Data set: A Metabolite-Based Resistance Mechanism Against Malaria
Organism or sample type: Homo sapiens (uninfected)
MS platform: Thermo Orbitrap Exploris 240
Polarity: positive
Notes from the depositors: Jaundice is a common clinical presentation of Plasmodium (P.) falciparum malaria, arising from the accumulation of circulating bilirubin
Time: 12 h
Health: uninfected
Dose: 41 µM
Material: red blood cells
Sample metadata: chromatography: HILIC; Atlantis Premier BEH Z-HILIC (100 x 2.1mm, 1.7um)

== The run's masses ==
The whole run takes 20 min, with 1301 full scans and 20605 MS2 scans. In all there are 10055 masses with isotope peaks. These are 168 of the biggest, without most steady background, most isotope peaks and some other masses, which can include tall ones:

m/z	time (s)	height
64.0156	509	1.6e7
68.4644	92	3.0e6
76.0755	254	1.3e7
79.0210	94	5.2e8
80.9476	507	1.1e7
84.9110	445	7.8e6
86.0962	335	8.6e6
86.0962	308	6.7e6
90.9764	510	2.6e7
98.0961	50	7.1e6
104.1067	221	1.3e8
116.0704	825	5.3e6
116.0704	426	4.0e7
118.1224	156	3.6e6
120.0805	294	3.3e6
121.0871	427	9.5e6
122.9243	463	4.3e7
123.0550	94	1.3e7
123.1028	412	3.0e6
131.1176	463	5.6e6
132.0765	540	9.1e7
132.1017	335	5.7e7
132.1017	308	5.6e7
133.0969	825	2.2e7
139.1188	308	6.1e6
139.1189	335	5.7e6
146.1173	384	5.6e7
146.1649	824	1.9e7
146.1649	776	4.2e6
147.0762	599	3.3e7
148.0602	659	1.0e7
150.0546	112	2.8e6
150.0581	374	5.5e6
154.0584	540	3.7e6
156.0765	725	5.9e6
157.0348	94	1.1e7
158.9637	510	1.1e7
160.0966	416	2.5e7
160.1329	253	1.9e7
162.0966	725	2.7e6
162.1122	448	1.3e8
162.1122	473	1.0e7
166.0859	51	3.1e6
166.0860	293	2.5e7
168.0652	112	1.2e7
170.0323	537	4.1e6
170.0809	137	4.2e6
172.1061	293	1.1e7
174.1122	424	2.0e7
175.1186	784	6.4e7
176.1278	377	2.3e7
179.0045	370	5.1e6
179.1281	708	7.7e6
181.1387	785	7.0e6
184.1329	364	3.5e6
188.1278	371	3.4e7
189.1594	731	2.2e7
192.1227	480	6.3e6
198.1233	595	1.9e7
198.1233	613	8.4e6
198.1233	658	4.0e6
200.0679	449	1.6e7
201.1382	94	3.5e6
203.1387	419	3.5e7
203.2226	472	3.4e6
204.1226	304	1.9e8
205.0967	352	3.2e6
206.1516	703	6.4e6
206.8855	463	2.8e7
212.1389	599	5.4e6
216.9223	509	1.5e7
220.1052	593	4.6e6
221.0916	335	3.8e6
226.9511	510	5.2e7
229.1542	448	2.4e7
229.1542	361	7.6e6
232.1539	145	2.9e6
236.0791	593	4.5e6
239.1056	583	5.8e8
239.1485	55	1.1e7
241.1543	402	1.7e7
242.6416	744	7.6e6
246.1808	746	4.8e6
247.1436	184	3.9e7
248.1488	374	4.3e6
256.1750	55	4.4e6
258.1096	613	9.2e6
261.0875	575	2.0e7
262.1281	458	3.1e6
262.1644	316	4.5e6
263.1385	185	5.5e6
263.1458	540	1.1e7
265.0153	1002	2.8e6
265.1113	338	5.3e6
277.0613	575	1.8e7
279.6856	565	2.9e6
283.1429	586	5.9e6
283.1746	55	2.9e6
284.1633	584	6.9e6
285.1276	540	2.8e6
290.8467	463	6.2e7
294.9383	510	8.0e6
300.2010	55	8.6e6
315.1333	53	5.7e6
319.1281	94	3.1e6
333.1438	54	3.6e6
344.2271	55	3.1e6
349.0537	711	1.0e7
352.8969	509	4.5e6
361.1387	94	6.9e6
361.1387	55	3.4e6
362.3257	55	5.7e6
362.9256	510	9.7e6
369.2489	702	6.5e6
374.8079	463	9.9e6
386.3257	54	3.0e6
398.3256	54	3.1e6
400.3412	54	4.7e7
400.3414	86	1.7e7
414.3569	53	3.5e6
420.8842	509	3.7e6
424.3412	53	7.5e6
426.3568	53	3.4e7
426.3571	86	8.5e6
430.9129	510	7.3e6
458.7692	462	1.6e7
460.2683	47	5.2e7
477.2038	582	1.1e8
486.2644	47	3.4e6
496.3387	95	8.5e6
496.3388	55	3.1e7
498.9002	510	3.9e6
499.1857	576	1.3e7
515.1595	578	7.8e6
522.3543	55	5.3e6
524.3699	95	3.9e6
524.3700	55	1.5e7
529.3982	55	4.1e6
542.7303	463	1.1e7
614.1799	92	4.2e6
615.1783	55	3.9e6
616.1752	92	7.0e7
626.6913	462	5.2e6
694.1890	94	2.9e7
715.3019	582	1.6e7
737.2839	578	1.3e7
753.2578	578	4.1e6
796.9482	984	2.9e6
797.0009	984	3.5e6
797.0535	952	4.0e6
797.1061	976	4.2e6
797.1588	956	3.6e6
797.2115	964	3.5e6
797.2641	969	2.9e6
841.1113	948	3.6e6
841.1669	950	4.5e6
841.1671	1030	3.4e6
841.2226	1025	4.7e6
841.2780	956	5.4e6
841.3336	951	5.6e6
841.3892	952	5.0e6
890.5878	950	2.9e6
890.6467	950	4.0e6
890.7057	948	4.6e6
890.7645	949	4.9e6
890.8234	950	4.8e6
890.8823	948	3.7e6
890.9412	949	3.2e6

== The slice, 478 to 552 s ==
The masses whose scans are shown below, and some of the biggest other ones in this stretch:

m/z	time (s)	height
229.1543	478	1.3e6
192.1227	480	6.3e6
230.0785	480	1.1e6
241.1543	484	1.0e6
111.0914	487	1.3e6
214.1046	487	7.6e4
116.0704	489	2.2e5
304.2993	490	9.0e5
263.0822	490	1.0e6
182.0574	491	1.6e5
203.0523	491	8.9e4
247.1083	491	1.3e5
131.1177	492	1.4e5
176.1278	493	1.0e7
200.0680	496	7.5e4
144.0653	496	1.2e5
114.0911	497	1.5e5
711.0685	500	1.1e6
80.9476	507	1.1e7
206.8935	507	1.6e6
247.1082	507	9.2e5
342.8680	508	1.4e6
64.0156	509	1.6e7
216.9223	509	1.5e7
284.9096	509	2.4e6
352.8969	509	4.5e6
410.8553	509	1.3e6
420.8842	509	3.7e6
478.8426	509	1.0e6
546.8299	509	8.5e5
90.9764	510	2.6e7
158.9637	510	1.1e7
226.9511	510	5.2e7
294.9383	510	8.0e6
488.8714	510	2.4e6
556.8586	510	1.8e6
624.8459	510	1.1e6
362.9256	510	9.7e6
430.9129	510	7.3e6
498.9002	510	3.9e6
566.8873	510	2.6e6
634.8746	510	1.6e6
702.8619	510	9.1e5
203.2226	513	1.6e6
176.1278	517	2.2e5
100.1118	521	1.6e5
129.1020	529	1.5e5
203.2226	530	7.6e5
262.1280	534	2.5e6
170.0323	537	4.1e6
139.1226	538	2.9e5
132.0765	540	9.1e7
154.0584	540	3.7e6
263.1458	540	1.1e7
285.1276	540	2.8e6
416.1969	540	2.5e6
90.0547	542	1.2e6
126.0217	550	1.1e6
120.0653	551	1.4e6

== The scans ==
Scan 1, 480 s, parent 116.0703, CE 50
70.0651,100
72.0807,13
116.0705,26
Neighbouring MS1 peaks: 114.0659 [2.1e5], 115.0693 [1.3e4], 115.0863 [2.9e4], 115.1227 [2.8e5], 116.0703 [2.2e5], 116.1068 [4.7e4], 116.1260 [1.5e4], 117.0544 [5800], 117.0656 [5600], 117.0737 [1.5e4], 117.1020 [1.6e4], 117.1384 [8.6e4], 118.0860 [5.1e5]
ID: Proline, O=C(O)C1CCCN1; C5H9NO2, [M+H]+. No standard was run. Class: Carboxylic acids and derivatives.
Possible structures for C5H9NO2 [M+H]+ (probability):
  Proline, O=C(O)C1CCCN1 96%
  something else 4%
Peak assignments:
  116.0705 = C5H10NO2+ (precursor)
  72.0807 = C4H10N+ loss of CO2
  70.0651 = C4H8N+ pyrrolinium (proline/pyrrolidine immonium)

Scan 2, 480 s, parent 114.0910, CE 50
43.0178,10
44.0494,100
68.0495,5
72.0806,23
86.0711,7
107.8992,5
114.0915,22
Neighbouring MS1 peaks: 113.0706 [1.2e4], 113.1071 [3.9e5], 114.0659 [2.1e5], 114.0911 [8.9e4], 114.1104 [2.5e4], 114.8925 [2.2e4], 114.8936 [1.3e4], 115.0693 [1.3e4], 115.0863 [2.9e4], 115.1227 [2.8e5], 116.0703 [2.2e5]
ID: Composition C6H12NO+; not identified further.
Peak assignments:
  114.0915 = C6H12NO+ (precursor)
  72.0806 = C4H10N+ loss of C2H2O
  68.0495 = C4H6N+ loss of C2H6O
  44.0494 = C2H6N+ loss of C4H6O
  43.0178 = C2H3O+ loss of C4H9N

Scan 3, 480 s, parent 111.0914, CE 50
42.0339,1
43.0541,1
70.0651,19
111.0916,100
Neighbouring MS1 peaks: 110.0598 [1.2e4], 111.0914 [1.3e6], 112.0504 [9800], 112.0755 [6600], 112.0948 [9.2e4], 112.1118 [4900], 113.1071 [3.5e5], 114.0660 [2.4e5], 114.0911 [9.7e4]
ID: Composition C6H11N2+; not identified further.
Peak assignments:
  111.0916 = C6H11N2+ (precursor)
  70.0651 = C4H8N+ loss of C2H3N
  43.0541 = C3H7+ loss of C3H4N2
  42.0339 = C2H4N+ loss of C4H7N

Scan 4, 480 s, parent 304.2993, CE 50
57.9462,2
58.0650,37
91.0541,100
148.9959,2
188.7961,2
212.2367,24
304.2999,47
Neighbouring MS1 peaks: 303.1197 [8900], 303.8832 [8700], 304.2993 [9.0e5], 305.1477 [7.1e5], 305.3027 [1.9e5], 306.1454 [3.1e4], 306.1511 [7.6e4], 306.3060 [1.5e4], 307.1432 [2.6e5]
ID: Composition C21H38N+; not identified further. Class: Benzene and substituted derivatives.
Peak assignments:
  304.2999 = C21H38N+ (precursor)
  212.2367 = C14H30N+ loss of C7H8
  91.0541 = C7H7+
  58.0650 = C3H8N+

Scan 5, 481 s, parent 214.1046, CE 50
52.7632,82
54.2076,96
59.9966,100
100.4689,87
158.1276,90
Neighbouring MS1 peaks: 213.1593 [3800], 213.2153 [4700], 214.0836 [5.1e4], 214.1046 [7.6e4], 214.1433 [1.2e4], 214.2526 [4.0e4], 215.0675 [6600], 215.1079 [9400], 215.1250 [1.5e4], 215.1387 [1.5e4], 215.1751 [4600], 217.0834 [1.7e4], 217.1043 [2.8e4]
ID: Composition C8H17NNaO4+; not identified further. Another ion of the same compound would help confirm this. Much of the strong signal is not assigned to this ion. The spectrum may be mixed.

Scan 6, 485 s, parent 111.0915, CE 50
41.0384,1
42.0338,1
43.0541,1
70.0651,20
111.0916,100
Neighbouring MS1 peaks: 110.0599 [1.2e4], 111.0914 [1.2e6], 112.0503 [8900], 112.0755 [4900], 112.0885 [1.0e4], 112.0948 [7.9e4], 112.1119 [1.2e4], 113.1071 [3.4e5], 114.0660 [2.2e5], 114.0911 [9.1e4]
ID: Composition C6H11N2+; not identified further.
Peak assignments:
  111.0916 = C6H11N2+ (precursor)
  70.0651 = C4H8N+ loss of C2H3N
  43.0541 = C3H7+ loss of C3H4N2
  42.0338 = C2H4N+ loss of C4H7N

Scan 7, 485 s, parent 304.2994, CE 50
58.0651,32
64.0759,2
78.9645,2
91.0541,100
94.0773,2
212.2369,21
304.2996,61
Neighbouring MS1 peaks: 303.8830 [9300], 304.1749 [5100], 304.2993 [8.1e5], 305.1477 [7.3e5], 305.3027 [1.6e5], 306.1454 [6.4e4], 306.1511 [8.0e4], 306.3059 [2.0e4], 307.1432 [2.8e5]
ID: Composition C21H38N+; not identified further.
Peak assignments:
  304.2996 = C21H38N+ (precursor)
  212.2369 = C14H30N+ loss of C7H8
  91.0541 = C7H7+
  58.0651 = C3H8N+

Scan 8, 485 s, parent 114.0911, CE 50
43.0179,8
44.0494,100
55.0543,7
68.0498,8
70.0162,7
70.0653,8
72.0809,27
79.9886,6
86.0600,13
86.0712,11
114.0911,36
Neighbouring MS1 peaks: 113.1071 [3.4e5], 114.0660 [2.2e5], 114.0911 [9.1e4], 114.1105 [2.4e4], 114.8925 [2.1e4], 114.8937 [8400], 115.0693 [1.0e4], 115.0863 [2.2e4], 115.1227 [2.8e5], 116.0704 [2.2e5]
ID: Composition C6H12NO+; not identified further.
Peak assignments:
  114.0911 = C6H12NO+ (precursor)
  86.0600 = C4H8NO+ loss of C2H4
  72.0809 = C4H10N+ loss of C2H2O
  70.0653 = C4H8N+ loss of C2H4O
  68.0498 = C4H6N+ loss of C2H6O
  55.0543 = C4H7+ loss of C2H5NO
  44.0494 = C2H6N+ loss of C4H6O
  43.0179 = C2H3O+ loss of C4H9N

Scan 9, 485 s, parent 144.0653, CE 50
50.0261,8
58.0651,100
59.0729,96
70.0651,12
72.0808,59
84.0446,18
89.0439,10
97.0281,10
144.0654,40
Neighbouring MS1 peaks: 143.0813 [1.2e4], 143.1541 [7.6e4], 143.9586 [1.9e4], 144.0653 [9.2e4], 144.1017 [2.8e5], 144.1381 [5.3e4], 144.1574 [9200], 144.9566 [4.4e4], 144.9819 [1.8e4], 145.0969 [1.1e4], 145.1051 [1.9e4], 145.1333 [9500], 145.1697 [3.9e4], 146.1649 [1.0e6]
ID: Composition C6H10NO3+; not identified further.
Peak assignments:
  144.0654 = C6H10NO3+ (precursor)
  97.0281 = C5H5O2+ loss of CH5NO
  84.0446 = C4H6NO+ loss of C2H4O2
  72.0808 = C4H10N+ loss of C2O3
  70.0651 = C4H8N+ loss of C2H2O3
  58.0651 = C3H8N+ loss of C3H2O3

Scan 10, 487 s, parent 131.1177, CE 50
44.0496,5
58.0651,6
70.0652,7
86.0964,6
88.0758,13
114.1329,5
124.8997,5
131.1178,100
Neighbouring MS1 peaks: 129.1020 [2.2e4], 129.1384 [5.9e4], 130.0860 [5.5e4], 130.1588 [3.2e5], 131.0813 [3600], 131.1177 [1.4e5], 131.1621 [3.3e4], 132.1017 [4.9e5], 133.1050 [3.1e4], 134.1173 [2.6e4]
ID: Likely formula C6H14N2O ([M+H]+, ion C6H15N2O+).
Possible structures for C6H14N2O [M+H]+ (probability):
  1,5-diazocan-3-ol, OC1CNCCCNC1 11%
  1-Piperazineethanol, OCCN1CCNCC1 4%
  something else 85%
Peak assignments:
  131.1178 = C6H15N2O+ (precursor)
  88.0758 = C4H10NO+ loss of C2H5N
  86.0964 = C5H12N+ loss of CH3NO
  70.0652 = C4H8N+ loss of C2H7NO
  58.0651 = C3H8N+ loss of C3H7NO
  44.0496 = C2H6N+ loss of C4H9NO

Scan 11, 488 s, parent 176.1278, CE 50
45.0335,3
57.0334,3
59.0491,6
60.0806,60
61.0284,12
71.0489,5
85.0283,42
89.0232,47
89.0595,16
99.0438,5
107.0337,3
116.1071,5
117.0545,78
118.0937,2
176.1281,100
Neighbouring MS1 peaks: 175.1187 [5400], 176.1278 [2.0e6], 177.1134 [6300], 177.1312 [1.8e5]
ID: Level 3: related to the [M+H]+ ion of Carnitine, C[N+](C)(C)CC(O)CC(=O)[O-], with +CH2 (+14.0157 Da). Formula C8H17NO3, [M+H]+. The scaffold is a hypothesis.
Peak assignments:
  176.1281 = C8H18NO3+ (precursor)
  117.0545 = C5H9O3+ loss of C3H9N
  116.1071 = C6H14NO+ loss of C2H4O2
  99.0438 = C5H7O2+
  85.0283 = C4H5O2+
  71.0489 = C4H7O+
  61.0284 = C2H5O2+
  60.0806 = C3H10N+
  57.0334 = C3H5O+

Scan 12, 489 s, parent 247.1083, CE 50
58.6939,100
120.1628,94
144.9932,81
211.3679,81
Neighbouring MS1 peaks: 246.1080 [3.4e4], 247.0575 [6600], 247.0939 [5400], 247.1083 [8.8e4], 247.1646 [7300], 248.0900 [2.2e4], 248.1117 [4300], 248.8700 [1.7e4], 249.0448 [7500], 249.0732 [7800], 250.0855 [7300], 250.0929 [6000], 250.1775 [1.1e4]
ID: Composition C8H20N2NaO3S+; not identified further. Another ion of the same compound would help confirm this. Much of the strong signal is not assigned to this ion.

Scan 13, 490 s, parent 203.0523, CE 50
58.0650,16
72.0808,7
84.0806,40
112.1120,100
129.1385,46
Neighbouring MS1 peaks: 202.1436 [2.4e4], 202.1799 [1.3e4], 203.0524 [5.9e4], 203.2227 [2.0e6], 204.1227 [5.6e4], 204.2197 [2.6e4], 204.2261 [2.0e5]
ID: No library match. No confident formula. The spectrum may be mixed.

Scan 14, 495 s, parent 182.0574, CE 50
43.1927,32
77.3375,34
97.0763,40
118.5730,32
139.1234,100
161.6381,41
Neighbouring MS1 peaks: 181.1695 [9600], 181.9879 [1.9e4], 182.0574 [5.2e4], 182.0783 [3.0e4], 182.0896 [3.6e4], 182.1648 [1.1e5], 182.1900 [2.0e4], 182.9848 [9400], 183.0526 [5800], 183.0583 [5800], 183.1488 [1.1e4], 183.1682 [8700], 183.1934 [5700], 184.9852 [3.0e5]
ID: Composition C7H13KNO2+; not identified further. Another ion of the same compound would help confirm this. Much of the strong signal is not assigned to this ion. The spectrum may be mixed.

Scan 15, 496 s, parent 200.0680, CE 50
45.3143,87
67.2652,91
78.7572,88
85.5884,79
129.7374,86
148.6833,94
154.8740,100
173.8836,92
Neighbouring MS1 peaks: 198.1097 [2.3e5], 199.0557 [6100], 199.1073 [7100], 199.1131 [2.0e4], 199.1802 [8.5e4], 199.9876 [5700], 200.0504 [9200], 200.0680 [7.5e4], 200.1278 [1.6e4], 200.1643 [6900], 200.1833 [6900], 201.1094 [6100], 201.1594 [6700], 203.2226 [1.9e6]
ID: Composition C7H15KNO3+; not identified further. Another ion of the same compound would help confirm this. Much of the strong signal is not assigned to this ion.

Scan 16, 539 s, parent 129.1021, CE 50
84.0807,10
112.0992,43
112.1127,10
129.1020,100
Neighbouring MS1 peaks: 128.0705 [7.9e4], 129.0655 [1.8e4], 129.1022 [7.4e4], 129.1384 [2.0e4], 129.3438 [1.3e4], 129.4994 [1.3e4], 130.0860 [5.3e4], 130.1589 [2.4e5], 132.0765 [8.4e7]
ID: Composition C6H13N2O+; not identified further.
Possible structures for C6H12N2O [M+H]+ (probability):
  1-oxido-4-aza-1-azoniabicyclo[2.2.2]octane, [O-][N+]12CCN(CC1)CC2 22%
  6-hydroxy-1,6-diazabicyclo[3.2.1]octane, ON1CN2CCCC1C2 4%
  something else 74%
Peak assignments:
  129.1020 = C6H13N2O+ (precursor)
  84.0807 = C5H10N+ loss of CH3NO

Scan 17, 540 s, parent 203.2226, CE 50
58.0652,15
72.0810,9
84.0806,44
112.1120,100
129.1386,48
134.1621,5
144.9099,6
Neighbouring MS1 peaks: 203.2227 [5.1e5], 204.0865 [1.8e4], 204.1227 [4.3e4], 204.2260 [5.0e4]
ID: [M+H]+ of Spermine (C10H26N4); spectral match. NCCCNCCCCNCCCN A positional isomer or stereoisomer could give the same spectrum. Class: Organic nitrogen compounds > Organonitrogen compounds.
Peak assignments:
  129.1386 = C7H17N2+ from *CCCCNCCCN
  84.0806 = C5H10N+
  72.0810 = C4H10N+
  58.0652 = C3H8N+

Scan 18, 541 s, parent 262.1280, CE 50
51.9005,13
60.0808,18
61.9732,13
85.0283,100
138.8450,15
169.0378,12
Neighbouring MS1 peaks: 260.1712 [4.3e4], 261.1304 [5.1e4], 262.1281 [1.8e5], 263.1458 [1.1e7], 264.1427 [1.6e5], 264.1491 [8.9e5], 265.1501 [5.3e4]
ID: Lipid: CAR 4:1;O2 (C11H19NO6, [M+H]+).
Peak assignments:
  85.0283 = C4H5O2+
  60.0808 = C3H10N+

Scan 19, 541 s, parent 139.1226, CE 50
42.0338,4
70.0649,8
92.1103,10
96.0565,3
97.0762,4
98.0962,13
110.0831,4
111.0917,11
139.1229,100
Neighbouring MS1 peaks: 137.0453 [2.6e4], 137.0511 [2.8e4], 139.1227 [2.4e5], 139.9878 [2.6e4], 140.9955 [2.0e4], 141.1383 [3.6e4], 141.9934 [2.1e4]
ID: Composition C8H15N2+; not identified further.
Peak assignments:
  139.1229 = C8H15N2+ (precursor)
  111.0917 = C6H11N2+ loss of C2H4
  98.0962 = C6H12N+ loss of C2H3N
  97.0762 = C5H9N2+ loss of C3H6
  70.0649 = C4H8N+ loss of C4H7N
  42.0338 = C2H4N+ loss of C6H11N

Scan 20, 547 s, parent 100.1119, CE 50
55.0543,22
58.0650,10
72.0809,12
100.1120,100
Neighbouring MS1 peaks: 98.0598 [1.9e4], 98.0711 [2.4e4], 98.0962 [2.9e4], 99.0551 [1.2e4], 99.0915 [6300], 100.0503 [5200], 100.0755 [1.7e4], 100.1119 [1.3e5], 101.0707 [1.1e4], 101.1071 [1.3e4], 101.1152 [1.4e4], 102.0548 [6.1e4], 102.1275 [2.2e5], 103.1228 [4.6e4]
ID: Likely formula C6H13N ([M+H]+, ion C6H14N+). Class: Organonitrogen compounds.
Possible structures for C6H13N [M+H]+ (probability):
  N-ethylpyrrolidine, CCN1CCCC1 21%
  N,N,2-trimethylcyclopropan-1-amine, CC1CC1N(C)C 15%
  1-ethyl-2-methylcyclopropan-1-amine, CCC1(N)CC1C 10%
  something else 54%
Peak assignments:
  100.1120 = C6H14N+ (precursor)
  72.0809 = C4H10N+ loss of C2H4
  58.0650 = C3H8N+ loss of C3H6
  55.0543 = C4H7+ loss of C2H7N

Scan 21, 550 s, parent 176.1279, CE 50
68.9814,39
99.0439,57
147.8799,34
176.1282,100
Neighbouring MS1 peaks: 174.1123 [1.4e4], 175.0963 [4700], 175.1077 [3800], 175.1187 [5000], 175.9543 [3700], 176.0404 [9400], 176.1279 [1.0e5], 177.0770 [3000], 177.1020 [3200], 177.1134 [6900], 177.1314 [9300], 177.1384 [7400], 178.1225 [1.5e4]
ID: Composition C8H18NO3+; not identified further.

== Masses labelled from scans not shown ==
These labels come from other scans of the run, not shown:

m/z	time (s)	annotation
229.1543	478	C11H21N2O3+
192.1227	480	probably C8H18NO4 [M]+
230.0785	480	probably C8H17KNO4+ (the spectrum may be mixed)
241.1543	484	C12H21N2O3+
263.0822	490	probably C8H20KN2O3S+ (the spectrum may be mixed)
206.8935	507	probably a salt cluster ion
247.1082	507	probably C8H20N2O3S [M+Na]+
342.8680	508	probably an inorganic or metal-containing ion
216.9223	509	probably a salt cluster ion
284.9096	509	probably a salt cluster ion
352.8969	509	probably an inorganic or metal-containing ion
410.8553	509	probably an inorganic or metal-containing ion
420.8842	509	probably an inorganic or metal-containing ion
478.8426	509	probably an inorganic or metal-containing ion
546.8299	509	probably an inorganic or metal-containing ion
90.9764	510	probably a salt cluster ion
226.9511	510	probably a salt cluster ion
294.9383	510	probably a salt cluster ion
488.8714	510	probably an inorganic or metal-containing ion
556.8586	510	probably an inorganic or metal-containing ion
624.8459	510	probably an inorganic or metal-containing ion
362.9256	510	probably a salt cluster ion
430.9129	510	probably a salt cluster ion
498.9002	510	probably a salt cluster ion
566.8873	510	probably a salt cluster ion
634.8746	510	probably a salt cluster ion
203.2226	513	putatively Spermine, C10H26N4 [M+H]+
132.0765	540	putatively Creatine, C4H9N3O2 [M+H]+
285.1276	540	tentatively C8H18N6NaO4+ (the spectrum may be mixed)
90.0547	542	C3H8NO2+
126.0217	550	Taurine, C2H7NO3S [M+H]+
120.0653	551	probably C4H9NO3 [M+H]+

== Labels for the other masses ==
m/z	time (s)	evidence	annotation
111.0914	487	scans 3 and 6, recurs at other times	C6H11N2+ (perhaps background, or a peak's tail)
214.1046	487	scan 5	probably C8H17NNaO4+ (the spectrum may be mixed)
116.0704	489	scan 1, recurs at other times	Proline, C5H9NO2 [M+H]+ (perhaps background, or a peak's tail)
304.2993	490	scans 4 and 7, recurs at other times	C21H38N+ (perhaps background, or a peak's tail)
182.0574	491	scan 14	probably C7H13KNO2+ (the spectrum may be mixed)
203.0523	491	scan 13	no label
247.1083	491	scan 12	probably C8H20N2NaO3S+ (the spectrum may be mixed)
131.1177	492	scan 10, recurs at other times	probably C6H14N2O [M+H]+ (perhaps background, or a peak's tail)
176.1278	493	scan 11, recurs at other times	probably C8H17NO3 [M+H]+ (perhaps background, or a peak's tail)
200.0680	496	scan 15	probably C7H15KNO3+ (the spectrum may be mixed)
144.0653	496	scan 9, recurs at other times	C6H10NO3+ (perhaps background, or a peak's tail)
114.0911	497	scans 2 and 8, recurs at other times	C6H12NO+ (perhaps background, or a peak's tail)
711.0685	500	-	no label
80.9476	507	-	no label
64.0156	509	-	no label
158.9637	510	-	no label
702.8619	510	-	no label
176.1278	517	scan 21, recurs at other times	probably C8H18NO3+ (perhaps background, or a peak's tail)
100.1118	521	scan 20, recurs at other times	probably C6H13N [M+H]+ (perhaps background, or a peak's tail)
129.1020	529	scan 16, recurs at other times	C6H13N2O+ (perhaps background, or a peak's tail)
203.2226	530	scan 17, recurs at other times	putatively Spermine, C10H26N4 [M+H]+ (perhaps background, or a peak's tail)
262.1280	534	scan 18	CAR 4:1;O2, C11H19NO6 [M+H]+
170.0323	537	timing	probably [M+K]+ of the molecule that gives 132.0765 (putatively Creatine)
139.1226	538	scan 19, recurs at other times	C8H15N2+ (perhaps background, or a peak's tail)
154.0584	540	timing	probably [M+Na]+ of the molecule that gives 132.0765 (putatively Creatine)
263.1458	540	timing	probably [2M+H]+ of the molecule that gives 132.0765 (putatively Creatine)
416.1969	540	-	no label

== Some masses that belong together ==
- At 540 s, 4 masses probably come from one molecule, putatively Creatine (C4H9N3O2): 132.0765 [M+H]+, 154.0584 [M+Na]+, 170.0323 [M+K]+ and 263.1458 [2M+H]+.